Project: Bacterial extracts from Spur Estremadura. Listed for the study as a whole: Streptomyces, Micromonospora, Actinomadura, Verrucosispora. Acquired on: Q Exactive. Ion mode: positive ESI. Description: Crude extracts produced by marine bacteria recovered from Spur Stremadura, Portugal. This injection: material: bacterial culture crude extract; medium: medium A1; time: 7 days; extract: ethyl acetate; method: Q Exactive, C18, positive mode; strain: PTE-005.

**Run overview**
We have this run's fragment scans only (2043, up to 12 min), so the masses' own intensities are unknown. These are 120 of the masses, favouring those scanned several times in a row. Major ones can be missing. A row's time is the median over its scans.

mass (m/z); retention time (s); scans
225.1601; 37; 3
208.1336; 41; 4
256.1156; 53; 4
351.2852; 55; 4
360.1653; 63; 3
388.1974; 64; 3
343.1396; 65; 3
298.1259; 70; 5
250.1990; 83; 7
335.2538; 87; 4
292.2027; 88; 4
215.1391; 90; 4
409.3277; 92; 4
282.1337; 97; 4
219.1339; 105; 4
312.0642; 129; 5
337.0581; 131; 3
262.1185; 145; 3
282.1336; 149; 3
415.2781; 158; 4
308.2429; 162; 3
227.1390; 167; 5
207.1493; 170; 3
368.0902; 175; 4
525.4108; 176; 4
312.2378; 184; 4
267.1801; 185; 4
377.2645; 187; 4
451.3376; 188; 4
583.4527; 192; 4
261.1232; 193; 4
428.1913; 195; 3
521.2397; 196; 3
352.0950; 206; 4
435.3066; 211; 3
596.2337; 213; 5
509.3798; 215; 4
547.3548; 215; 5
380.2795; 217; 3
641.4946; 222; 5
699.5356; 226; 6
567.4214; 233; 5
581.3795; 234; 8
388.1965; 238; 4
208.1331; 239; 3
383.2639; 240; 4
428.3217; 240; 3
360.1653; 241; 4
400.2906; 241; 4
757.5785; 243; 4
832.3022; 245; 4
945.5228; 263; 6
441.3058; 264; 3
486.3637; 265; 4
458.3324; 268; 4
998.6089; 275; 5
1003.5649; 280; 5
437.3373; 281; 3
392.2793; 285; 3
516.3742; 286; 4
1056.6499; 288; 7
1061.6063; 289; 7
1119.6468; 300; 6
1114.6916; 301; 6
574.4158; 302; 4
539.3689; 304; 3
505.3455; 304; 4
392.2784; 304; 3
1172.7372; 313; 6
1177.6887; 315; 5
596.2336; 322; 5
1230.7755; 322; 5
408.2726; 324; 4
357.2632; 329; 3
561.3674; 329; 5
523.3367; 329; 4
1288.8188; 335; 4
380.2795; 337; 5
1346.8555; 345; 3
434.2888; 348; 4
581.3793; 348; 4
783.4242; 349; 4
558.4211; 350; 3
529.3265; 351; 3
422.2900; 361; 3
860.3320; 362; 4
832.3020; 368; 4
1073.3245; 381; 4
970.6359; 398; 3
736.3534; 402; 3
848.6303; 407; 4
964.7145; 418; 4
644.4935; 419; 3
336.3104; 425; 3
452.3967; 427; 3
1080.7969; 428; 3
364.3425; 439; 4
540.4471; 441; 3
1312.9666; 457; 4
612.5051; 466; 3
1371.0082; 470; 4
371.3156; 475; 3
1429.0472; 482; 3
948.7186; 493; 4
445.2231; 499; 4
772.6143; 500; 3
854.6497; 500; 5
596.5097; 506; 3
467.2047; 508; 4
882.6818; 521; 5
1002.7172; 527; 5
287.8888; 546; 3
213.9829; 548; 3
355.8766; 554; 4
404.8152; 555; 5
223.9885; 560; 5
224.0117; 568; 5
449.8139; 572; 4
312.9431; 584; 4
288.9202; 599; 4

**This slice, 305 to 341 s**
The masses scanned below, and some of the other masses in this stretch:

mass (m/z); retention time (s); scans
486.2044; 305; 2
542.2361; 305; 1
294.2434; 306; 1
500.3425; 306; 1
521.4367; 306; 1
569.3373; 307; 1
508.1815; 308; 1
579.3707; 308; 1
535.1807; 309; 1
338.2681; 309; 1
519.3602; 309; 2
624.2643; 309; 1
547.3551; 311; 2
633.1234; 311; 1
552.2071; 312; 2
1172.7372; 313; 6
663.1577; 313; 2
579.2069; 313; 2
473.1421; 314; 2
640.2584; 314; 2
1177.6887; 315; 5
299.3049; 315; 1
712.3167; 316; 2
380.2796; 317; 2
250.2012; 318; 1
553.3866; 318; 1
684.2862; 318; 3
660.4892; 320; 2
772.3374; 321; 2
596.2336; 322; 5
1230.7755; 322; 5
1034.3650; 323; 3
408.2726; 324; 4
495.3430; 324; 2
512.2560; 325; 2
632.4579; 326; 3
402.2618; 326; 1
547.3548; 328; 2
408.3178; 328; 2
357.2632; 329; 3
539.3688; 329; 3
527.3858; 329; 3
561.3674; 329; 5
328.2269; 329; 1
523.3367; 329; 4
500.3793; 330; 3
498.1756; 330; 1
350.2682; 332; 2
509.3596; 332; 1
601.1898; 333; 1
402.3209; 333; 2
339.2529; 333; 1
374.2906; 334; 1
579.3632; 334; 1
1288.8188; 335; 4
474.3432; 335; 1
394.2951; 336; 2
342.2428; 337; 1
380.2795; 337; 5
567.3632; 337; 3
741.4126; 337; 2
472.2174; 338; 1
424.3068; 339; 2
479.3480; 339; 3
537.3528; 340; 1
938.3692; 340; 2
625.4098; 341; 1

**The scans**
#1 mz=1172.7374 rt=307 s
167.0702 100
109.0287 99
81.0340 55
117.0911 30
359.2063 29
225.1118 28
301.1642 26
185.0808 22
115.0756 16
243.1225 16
Fragments with one fitting formula: 117.0911 C6H13O2+, 115.0756 C6H11O2+, 109.0287 C6H5O2+, 81.0340 C5H5O+.

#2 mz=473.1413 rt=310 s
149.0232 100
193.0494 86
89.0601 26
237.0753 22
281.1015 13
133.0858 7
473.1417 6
[M+H]+ of C24H24O10; a weak lead is O=C1OCCOCCOC(=O)c2ccccc2C(=O)OCCOCCOC(=O)c2ccccc21 or something close to it. Estimated probability 0.51.
Fragment ions: 89.0601 C4H9O2+; 133.0858 C6H13O3+; 149.0232 C8H5O3+; 193.0494 C10H9O4+; 237.0753 C12H13O5+; 281.1015 C14H17O6+; 473.1417 C24H25O10+ (precursor)
Chance of each structure for C24H24O10 [M+H]+: O=C1OCCOCCOC(=O)c2ccccc2C(=O)OCCOCCOC(=O)c2ccccc21: 33%; O=C1OCCOCCOC(=O)c2ccc(cc2)C(=O)OCCOCCOC(=O)c2ccc1cc2: 10%; none of these: 57%

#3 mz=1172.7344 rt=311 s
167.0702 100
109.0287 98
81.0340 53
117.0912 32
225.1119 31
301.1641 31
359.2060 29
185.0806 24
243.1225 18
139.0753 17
Fragments with one fitting formula: 117.0912 C6H13O2+, 109.0287 C6H5O2+, 81.0340 C5H5O+.

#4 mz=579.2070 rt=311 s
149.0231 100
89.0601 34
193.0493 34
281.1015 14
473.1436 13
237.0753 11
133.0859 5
Ion formula C28H35O13+; adduct and structure open. Estimated probability 0.98.
Fragment ions: 89.0601 C4H9O2+; 133.0859 C6H13O3+; 149.0231 C8H5O3+; 193.0493 C10H9O4+; 237.0753 C12H13O5+; 281.1015 C14H17O6+; 473.1436 C24H25O10+

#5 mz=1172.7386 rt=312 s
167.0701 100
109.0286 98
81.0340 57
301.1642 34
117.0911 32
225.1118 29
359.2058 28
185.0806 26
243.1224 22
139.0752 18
Fragments with one fitting formula: 117.0911 C6H13O2+, 109.0286 C6H5O2+, 81.0340 C5H5O+.

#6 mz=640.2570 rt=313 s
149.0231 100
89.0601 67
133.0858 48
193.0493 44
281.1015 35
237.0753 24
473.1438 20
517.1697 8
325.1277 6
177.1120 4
Likely formula C30H38O14 ([M+NH4]+, ion C30H42NO14+). Estimated probability 0.91. Class: Benzene and substituted derivatives.
Fragment ions: 89.0601 C4H9O2+; 133.0858 C6H13O3+; 149.0231 C8H5O3+; 177.1120 C8H17O4+; 193.0493 C10H9O4+; 237.0753 C12H13O5+; 281.1015 C14H17O6+; 325.1277 C16H21O7+

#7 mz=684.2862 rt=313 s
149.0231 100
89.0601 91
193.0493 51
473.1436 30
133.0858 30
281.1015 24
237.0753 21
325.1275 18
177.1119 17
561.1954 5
Likely formula C32H42O15 ([M+NH4]+, ion C32H46NO15+). Estimated probability 0.95. Class: Benzene and substituted derivatives.
Fragment ions: 89.0601 C4H9O2+; 133.0858 C6H13O3+; 149.0231 C8H5O3+; 177.1119 C8H17O4+; 193.0493 C10H9O4+; 237.0753 C12H13O5+; 281.1015 C14H17O6+; 325.1275 C16H21O7+
Chance of each structure for C32H42O15 [M+NH4]+: O=C(OCCOCCO)c1ccccc1C(=O)OCCOCCOC(=O)c1ccccc1C(=O)OCCOCCOCCOCCO (in silico): 16%; none of these: 84%

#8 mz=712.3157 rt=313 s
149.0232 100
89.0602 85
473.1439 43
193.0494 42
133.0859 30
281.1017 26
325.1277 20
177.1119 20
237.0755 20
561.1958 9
Likely formula C34H46O15 ([M+NH4]+, ion C34H50NO15+). Estimated probability 0.70.
Fragment ions: 89.0602 C4H9O2+; 133.0859 C6H13O3+; 149.0232 C8H5O3+; 177.1119 C8H17O4+; 193.0494 C10H9O4+; 237.0755 C12H13O5+; 281.1017 C14H17O6+; 325.1277 C16H21O7+

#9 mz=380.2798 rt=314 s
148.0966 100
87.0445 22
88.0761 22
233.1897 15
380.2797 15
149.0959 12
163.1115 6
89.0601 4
Tentative composition C22H38NO4+. Estimated probability 0.90.
Fragment ions: 87.0445 C4H7O2+; 88.0761 C4H10NO+; 148.0966 C6H14NO3+; 149.0959 C10H13O+; 163.1115 C11H15O+; 233.1897 C16H25O+; 380.2797 C22H38NO4+ (precursor)

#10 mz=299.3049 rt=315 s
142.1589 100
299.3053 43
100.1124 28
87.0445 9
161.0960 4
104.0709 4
[M+H]+ of C18H38N2O; best candidate, uncertain: N,N-dibutyl-2-(dibutylamino)acetamide, CCCCN(CCCC)CC(=O)N(CCCC)CCCC. Estimated probability 0.52. Class: Carboxylic acids and derivatives.
Fragment ions: 100.1124 C6H14N+; 142.1589 C9H20N+; 299.3053 C18H39N2O+ (precursor)
Chance of each structure for C18H38N2O [M+H]+: N,N-dibutyl-2-(dibutylamino)acetamide, CCCCN(CCCC)CC(=O)N(CCCC)CCCC: 52%; none of these: 48%

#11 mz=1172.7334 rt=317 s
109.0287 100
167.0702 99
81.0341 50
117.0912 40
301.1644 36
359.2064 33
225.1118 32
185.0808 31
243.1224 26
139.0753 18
Fragments with one fitting formula: 117.0912 C6H13O2+, 109.0287 C6H5O2+, 81.0341 C5H5O+.

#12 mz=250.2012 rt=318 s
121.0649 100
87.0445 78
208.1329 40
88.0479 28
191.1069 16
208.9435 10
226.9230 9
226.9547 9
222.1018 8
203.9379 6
Tentative composition C12H28NO4+. Estimated probability 0.51.
Fragment ions: 87.0445 C4H7O2+; 121.0649 C8H9O+

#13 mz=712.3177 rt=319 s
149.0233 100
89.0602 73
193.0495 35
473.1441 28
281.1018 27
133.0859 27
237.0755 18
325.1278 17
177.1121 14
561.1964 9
Likely formula C34H46O15 ([M+NH4]+, ion C34H50NO15+). Estimated probability 0.70.
Fragment ions: 89.0602 C4H9O2+; 133.0859 C6H13O3+; 149.0233 C8H5O3+; 177.1121 C8H17O4+; 193.0495 C10H9O4+; 237.0755 C12H13O5+; 281.1018 C14H17O6+; 325.1278 C16H21O7+

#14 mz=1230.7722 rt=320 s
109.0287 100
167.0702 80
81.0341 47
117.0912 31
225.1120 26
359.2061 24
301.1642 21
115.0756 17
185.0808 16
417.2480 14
Fragments with one fitting formula: 117.0912 C6H13O2+, 115.0756 C6H11O2+, 109.0287 C6H5O2+, 81.0341 C5H5O+.

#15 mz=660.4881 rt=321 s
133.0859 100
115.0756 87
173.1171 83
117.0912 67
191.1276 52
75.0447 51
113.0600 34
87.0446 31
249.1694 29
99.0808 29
Likely formula C32H66O12 ([M+NH4]+, ion C32H70NO12+). Estimated probability 0.91.
Fragment ions: 75.0447 C3H7O2+; 87.0446 C4H7O2+; 99.0808 C6H11O+; 113.0600 C6H9O2+; 115.0756 C6H11O2+; 117.0912 C6H13O2+; 133.0859 C6H13O3+; 173.1171 C9H17O3+; 191.1276 C9H19O4+; 249.1694 C12H25O5+

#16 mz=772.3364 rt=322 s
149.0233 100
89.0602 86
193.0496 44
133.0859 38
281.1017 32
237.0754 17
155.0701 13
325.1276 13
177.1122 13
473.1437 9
Tentative composition C36H54NO17+. Estimated probability 0.70.
Fragment ions: 89.0602 C4H9O2+; 133.0859 C6H13O3+; 149.0233 C8H5O3+; 155.0701 C8H11O3+; 177.1122 C8H17O4+; 193.0496 C10H9O4+; 237.0754 C12H13O5+; 281.1017 C14H17O6+; 325.1276 C16H21O7+
Chance of each structure for C36H50O17 [M+NH4]+: O=C(OCCOCCOCCOCCO)c1ccccc1C(=O)OCCOCCOC(=O)c1ccccc1C(=O)OCCOCCOCCOCCO (in silico): 14%; none of these: 86%

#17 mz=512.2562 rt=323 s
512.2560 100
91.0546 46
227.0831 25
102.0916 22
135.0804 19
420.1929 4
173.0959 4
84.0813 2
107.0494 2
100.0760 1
Likely formula C30H38ClNO4 ([M+H]+, ion C30H39ClNO4+). Estimated probability 0.89. Class: Benzene and substituted derivatives.
Fragment ions: 84.0813 C5H10N+; 91.0546 C7H7+; 102.0916 C5H12NO+; 135.0804 C9H11O+; 173.0959 C12H13O+; 227.0831 C12H16ClO2+; 420.1929 C23H31ClNO4+ loss of C7H8; 512.2560 C30H39ClNO4+ (precursor)
Chance of each structure for C30H38ClNO4 [M+H]+: CCN(Cc1ccccc1)CC(O)COc1ccc(C(C)(C)c2ccc(OCC(O)CCl)cc2)cc1 (in silico): 16%; none of these: 84%

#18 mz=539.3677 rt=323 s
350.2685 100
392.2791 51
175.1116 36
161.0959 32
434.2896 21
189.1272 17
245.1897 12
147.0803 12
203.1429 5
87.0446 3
Tentative formulas, best first: C29H51N2O7+, score 0.15.

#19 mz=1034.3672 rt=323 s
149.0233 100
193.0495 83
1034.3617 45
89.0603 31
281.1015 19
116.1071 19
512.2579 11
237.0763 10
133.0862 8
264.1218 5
Fragments with one fitting formula: 133.0862 C6H13O3+, 116.1071 C6H14NO+, 89.0603 C4H9O2+. Commonly read as 89.0603 (polyethylene glycol unit), though other structures fit.

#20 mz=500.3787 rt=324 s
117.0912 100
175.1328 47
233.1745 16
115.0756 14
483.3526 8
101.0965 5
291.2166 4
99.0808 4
Likely PPG (8), CC(O)COC(C)COC(C)COC(C)COC(C)COC(C)COC(C)COC(C)CO (C24H50O9, [M+NH4]+). Estimated probability 0.77. Class: Organooxygen compounds.
Fragment ions: 99.0808 C6H11O+; 101.0965 C6H13O+; 115.0756 C6H11O2+; 117.0912 C6H13O2+; 175.1328 C9H19O3+; 233.1745 C12H25O4+; 483.3526 C24H51O9+ loss of NH3
Chance of each structure for C24H50O9 [M+NH4]+: PPG (8), CC(O)COC(C)COC(C)COC(C)COC(C)COC(C)COC(C)COC(C)CO: 77%; OCCCOCCCOCCCOCCCOCCCOCCCOCCCOCCCO: 5%; CC(O)COC(C)COC(C)COC(C)COCC(C)OCC(C)OCC(C)OCC(C)O: 4%; none of these: 14%

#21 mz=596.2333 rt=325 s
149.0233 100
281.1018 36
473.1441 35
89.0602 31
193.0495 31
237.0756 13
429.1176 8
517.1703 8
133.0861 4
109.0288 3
Likely formula C28H34O13 ([M+NH4]+, ion C28H38NO13+). Estimated probability 0.98.
Fragment ions: 89.0602 C4H9O2+; 133.0861 C6H13O3+; 149.0233 C8H5O3+; 193.0495 C10H9O4+; 237.0756 C12H13O5+; 281.1018 C14H17O6+; 517.1703 C26H29O11+
Chance of each structure for C28H34O13 [M+NH4]+: O=C(OCCOCCO)c1ccccc1C(=O)OCCOCCOC(=O)c1ccccc1C(=O)OCCOCCO: 14%; none of these: 86%

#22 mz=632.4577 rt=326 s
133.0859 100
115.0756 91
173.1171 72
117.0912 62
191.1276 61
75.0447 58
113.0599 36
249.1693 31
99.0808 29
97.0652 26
[M+NH4]+ of C30H62O12; a weak lead is CC(O)COC(C)COC(C)COC(COCC(C)OCC(C)OC(C)CO)COCC(C)OCC(C)OC(C)CO or something close to it. Estimated probability 0.51.
Fragment ions: 75.0447 C3H7O2+; 97.0652 C6H9O+; 99.0808 C6H11O+; 113.0599 C6H9O2+; 115.0756 C6H11O2+; 117.0912 C6H13O2+; 133.0859 C6H13O3+; 173.1171 C9H17O3+; 191.1276 C9H19O4+; 249.1693 C12H25O5+

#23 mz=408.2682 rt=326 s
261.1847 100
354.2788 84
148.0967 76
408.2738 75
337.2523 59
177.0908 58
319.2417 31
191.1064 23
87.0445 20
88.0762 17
Fragments with one fitting formula: 148.0967 C6H14NO3+, 88.0762 C4H10NO+, 87.0445 C4H7O2+.

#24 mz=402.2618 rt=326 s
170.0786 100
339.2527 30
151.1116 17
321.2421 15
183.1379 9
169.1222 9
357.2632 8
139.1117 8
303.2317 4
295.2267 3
Tentative composition C22H37NNaO4+. Another ion of the same compound would help confirm this. Estimated probability 0.88.
Fragment ions: 139.1117 C9H15O+; 151.1116 C10H15O+; 169.1222 C10H17O2+; 170.0786 C6H13NNaO3+; 183.1379 C11H19O2+; 321.2421 C20H33O3+ loss of C2H4NNaO; 339.2527 C20H35O4+ loss of C2H2NNa

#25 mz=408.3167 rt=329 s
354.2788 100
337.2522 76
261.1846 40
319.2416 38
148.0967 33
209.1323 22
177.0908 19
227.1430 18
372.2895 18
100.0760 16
Fragments with one fitting formula: 148.0967 C6H14NO3+, 100.0760 C5H10NO+.

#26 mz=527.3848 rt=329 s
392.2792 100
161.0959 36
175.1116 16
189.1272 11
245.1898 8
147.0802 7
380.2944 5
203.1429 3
Tentative formulas, best first: C32H51N2O4+, score 0.41.

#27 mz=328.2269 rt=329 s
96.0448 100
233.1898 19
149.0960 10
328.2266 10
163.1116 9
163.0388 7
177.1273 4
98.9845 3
Likely formula C21H29NO2 ([M+H]+, ion C21H30NO2+). Estimated probability 0.73.
Fragment ions: 96.0448 C5H6NO+; 149.0960 C10H13O+; 163.1116 C11H15O+; 233.1898 C16H25O+ loss of C5H5NO; 328.2266 C21H30NO2+ (precursor)

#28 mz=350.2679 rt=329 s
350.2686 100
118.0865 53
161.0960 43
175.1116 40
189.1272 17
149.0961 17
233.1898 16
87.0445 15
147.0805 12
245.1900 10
Tentative composition C21H36NO3+. Estimated probability 0.88.
Fragment ions: 87.0445 C4H7O2+; 118.0865 C5H12NO2+; 147.0805 C10H11O+; 149.0961 C10H13O+; 161.0960 C11H13O+; 175.1116 C12H15O+; 189.1272 C13H17O+; 233.1898 C16H25O+; 245.1900 C17H25O+; 350.2686 C21H36NO3+ (precursor)

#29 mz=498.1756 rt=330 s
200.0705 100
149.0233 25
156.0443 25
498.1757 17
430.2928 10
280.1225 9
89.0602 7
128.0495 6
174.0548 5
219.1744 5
Tentative formulas, best first: C26H28NO9+, score 0.85. Assuming C26H28NO9+: assigned product ions: 200.0705 C12H10NO2+, 174.0548 C10H8NO2+, 156.0443 C10H6NO+, 149.0233 C8H5O3+, 128.0495 C9H6N+, 89.0602 C4H9O2+.

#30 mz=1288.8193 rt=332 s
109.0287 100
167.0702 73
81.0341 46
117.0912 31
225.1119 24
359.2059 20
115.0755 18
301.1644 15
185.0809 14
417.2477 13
Fragments with one fitting formula: 117.0912 C6H13O2+, 115.0755 C6H11O2+, 109.0287 C6H5O2+, 81.0341 C5H5O+.

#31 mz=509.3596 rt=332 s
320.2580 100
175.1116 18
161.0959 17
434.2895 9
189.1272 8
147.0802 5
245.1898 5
Tentative formulas, best first: C28H49N2O6+, score 0.15.

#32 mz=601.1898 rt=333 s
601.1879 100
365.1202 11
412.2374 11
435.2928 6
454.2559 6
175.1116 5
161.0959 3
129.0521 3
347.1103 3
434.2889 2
Likely formula C28H34O13 ([M+Na]+, ion C28H34NaO13+). Another ion of the same compound would help confirm this. Estimated probability 0.82.
Fragment ions: 129.0521 C4H10NaO3+; 161.0959 C11H13O+; 175.1116 C12H15O+; 347.1103 C16H20NaO7+; 365.1202 C16H22NaO8+; 601.1879 C28H34NaO13+ (precursor)

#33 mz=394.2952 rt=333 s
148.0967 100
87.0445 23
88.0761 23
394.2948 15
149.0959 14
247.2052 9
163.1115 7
Tentative composition C23H40NO4+. Estimated probability 0.86.
Fragment ions: 87.0445 C4H7O2+; 88.0761 C4H10NO+; 148.0967 C6H14NO3+; 149.0959 C10H13O+; 163.1115 C11H15O+; 247.2052 C17H27O+; 394.2948 C23H40NO4+ (precursor)

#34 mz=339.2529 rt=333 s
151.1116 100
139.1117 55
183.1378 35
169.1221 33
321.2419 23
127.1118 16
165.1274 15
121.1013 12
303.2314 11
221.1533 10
Ion formula C20H35O4+; adduct and structure open. Estimated probability 1.00.
Fragment ions: 121.1013 C9H13+; 127.1118 C8H15O+; 139.1117 C9H15O+; 151.1116 C10H15O+; 165.1274 C11H17O+; 169.1221 C10H17O2+; 183.1378 C11H19O2+; 221.1533 C14H21O2+; 303.2314 C20H31O2+ loss of 2 H2O; 321.2419 C20H33O3+ loss of H2O

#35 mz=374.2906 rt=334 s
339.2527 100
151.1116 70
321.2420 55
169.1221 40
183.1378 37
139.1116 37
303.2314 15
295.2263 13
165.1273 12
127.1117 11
Likely formula C20H36O5 ([M+NH4]+, ion C20H40NO5+). Estimated probability 0.99.
Fragment ions: 127.1117 C8H15O+; 139.1116 C9H15O+; 151.1116 C10H15O+; 165.1273 C11H17O+; 169.1221 C10H17O2+; 183.1378 C11H19O2+; 295.2263 C18H31O3+; 303.2314 C20H31O2+; 321.2420 C20H33O3+ loss of 2 H2O + NH3; 339.2527 C20H35O4+ loss of H2O + NH3

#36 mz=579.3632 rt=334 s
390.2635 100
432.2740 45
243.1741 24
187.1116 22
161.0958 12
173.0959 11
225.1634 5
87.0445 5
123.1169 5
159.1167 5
Tentative formulas, best first: C31H51N2O8+, score 0.52. Assuming C31H51N2O8+: peaks explained: 432.2740 C25H38NO5+, 390.2635 C23H36NO4+, 243.1741 C17H23O+, 225.1634 C17H21+, 187.1116 C13H15O+, 173.0959 C12H13O+, 161.0958 C11H13O+, 159.1167 C12H15+, 123.1169 C9H15+, 87.0445 C4H7O2+.

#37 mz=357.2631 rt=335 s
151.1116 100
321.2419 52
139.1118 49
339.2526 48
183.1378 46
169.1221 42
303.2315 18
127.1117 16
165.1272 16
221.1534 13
Elutes with scan 35, and the two masses fit one molecule, C20H36O5, as [M+NH4]+ there and [M+H]+ here. That would make the ion C20H37O5+.
Fragment ions: 127.1117 C8H15O+; 139.1118 C9H15O+; 151.1116 C10H15O+; 165.1272 C11H17O+; 169.1221 C10H17O2+; 183.1378 C11H19O2+; 303.2315 C20H31O2+ loss of 3 H2O; 321.2419 C20H33O3+ loss of 2 H2O; 339.2526 C20H35O4+ loss of H2O
Chance of each structure for C20H36O5 [M+H]+: Lagochilin, CC1CCC2C(C)(CO)C(O)CCC2(C)C12CCC(CO)(CCO)O2: 9%; CC(C)(O)C1CCC(C)(C2CCC(C3(C)CCC(C(C)(C)O)O3)O2)O1: 4%; none of these: 87%

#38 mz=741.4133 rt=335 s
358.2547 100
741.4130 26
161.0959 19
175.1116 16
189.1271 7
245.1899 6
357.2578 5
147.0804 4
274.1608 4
Tentative formulas, best first: C45H61N2O3S2+, score 0.15.

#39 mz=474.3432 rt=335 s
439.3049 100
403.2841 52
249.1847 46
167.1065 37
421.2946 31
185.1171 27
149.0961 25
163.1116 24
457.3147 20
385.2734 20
Likely formula C25H44O7 ([M+NH4]+, ion C25H48NO7+). Estimated probability 0.96.
Fragment ions: 149.0961 C10H13O+; 163.1116 C11H15O+; 167.1065 C10H15O2+; 185.1171 C10H17O3+; 249.1847 C16H25O2+; 385.2734 C25H37O3+; 403.2841 C25H39O4+; 421.2946 C25H41O5+ loss of 2 H2O + NH3; 439.3049 C25H43O6+ loss of H2O + NH3

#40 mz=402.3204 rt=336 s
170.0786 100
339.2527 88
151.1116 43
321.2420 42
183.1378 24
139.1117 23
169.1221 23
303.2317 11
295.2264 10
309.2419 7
Ion formula C22H44NO5+; adduct and structure open. Estimated probability 0.98.
Fragment ions: 139.1117 C9H15O+; 151.1116 C10H15O+; 169.1221 C10H17O2+; 183.1378 C11H19O2+; 303.2317 C20H31O2+; 309.2419 C19H33O3+; 321.2420 C20H33O3+; 339.2527 C20H35O4+

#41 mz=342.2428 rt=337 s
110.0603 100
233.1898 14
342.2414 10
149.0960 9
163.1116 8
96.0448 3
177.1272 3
Ion formula C22H32NO2+; adduct and structure open. Estimated probability 0.99.
Fragment ions: 110.0603 C6H8NO+; 149.0960 C10H13O+; 163.1116 C11H15O+; 233.1898 C16H25O+; 342.2414 C22H32NO2+ (precursor)

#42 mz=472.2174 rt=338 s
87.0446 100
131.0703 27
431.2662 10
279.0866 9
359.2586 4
Tentative composition C22H34NO10+. Estimated probability 0.77.
Fragment ions: 87.0446 C4H7O2+; 131.0703 C6H11O3+; 279.0866 C14H15O6+

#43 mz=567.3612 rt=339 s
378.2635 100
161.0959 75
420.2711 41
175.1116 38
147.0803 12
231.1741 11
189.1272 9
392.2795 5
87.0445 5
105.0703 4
Tentative formulas, best first: C28H52N2NaO8+, score 0.23.

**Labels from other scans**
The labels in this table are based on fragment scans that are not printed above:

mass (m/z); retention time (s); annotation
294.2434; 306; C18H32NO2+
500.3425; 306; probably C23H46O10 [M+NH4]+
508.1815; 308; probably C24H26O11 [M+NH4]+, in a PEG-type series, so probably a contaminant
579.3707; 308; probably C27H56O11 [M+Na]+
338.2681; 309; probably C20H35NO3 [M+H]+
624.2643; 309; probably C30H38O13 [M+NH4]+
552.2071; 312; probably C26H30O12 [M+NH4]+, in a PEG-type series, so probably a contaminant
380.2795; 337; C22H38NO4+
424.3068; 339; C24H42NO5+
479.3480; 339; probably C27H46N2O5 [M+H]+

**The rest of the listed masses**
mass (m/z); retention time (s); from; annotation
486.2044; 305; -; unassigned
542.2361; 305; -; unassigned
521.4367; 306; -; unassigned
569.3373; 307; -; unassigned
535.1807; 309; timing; probably [M+H]+ of the molecule that gives 552.2071 (C26H30O12), in a PEG-type series, so probably a contaminant
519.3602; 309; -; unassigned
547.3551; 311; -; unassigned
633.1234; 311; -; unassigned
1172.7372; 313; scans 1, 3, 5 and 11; unassigned
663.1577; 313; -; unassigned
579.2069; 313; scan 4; C28H35O13+
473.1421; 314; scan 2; tentatively O=C1OCCOCCOC(=O)c2ccccc2C(=O)OCCOCCOC(=O)c2ccccc21 or an isomer, C24H24O10 [M+H]+, usually a lab contaminant
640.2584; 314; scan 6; probably C30H38O14 [M+NH4]+, in a PEG-type series, so probably a contaminant
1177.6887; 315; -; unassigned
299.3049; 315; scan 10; tentatively N,N-dibutyl-2-(dibutylamino)acetamide, C18H38N2O [M+H]+
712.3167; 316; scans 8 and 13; probably C34H46O15 [M+NH4]+
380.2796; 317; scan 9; tentatively C22H38NO4+
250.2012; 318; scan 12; tentatively C12H28NO4+
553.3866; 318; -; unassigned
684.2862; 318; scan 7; probably C32H42O15 [M+NH4]+, in a PEG-type series, so probably a contaminant
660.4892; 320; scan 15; probably C32H66O12 [M+NH4]+
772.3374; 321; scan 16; tentatively C36H54NO17+
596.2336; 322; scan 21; probably C28H34O13 [M+NH4]+, in a PEG-type series, so probably a contaminant
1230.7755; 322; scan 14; unassigned
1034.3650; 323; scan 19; unassigned
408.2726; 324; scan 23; unassigned
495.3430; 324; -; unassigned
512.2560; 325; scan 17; probably C30H38ClNO4 [M+H]+
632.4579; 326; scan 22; tentatively CC(O)COC(C)COC(C)COC(COCC(C)OCC(C)OC(C)CO)COCC(C)OCC(C)OC(C)CO or an isomer, C30H62O12 [M+NH4]+, usually a lab contaminant
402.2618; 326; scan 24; tentatively C22H37NNaO4+
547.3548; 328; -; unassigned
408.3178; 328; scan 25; unassigned
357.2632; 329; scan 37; probably C20H36O5 [M+H]+
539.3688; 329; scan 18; unassigned
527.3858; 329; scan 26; unassigned
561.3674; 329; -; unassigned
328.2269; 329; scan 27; probably C21H29NO2 [M+H]+
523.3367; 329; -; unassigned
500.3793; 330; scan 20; likely PPG (8), C24H50O9 [M+NH4]+, usually a lab contaminant
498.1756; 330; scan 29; unassigned
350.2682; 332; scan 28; tentatively C21H36NO3+
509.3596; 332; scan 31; unassigned
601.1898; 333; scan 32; probably C28H34O13 [M+Na]+
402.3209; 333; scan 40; C22H44NO5+
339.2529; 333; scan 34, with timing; probably [M+H-H2O]+ of the molecule that gives 357.2632 (C20H36O5)
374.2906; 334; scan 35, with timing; probably [M+NH4]+ of the molecule that gives 357.2632 (C20H36O5)
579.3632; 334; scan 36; unassigned
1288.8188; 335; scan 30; unassigned
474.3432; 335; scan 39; probably C25H44O7 [M+NH4]+
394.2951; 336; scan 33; tentatively C23H40NO4+
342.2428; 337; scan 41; C22H32NO2+
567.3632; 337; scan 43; unassigned
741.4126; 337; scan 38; unassigned
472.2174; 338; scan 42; tentatively C22H34NO10+
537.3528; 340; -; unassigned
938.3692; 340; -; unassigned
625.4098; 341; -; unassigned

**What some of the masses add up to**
- At 312 s, 2 masses probably come from one molecule, C26H30O12, in a PEG-type series, so probably a contaminant: 552.2071 [M+NH4]+ and 535.1807 [M+H]+.
- At 329 s, 3 masses probably come from one molecule, C20H36O5: 357.2632 [M+H]+, 374.2906 [M+NH4]+ and 339.2529 [M+H-H2O]+.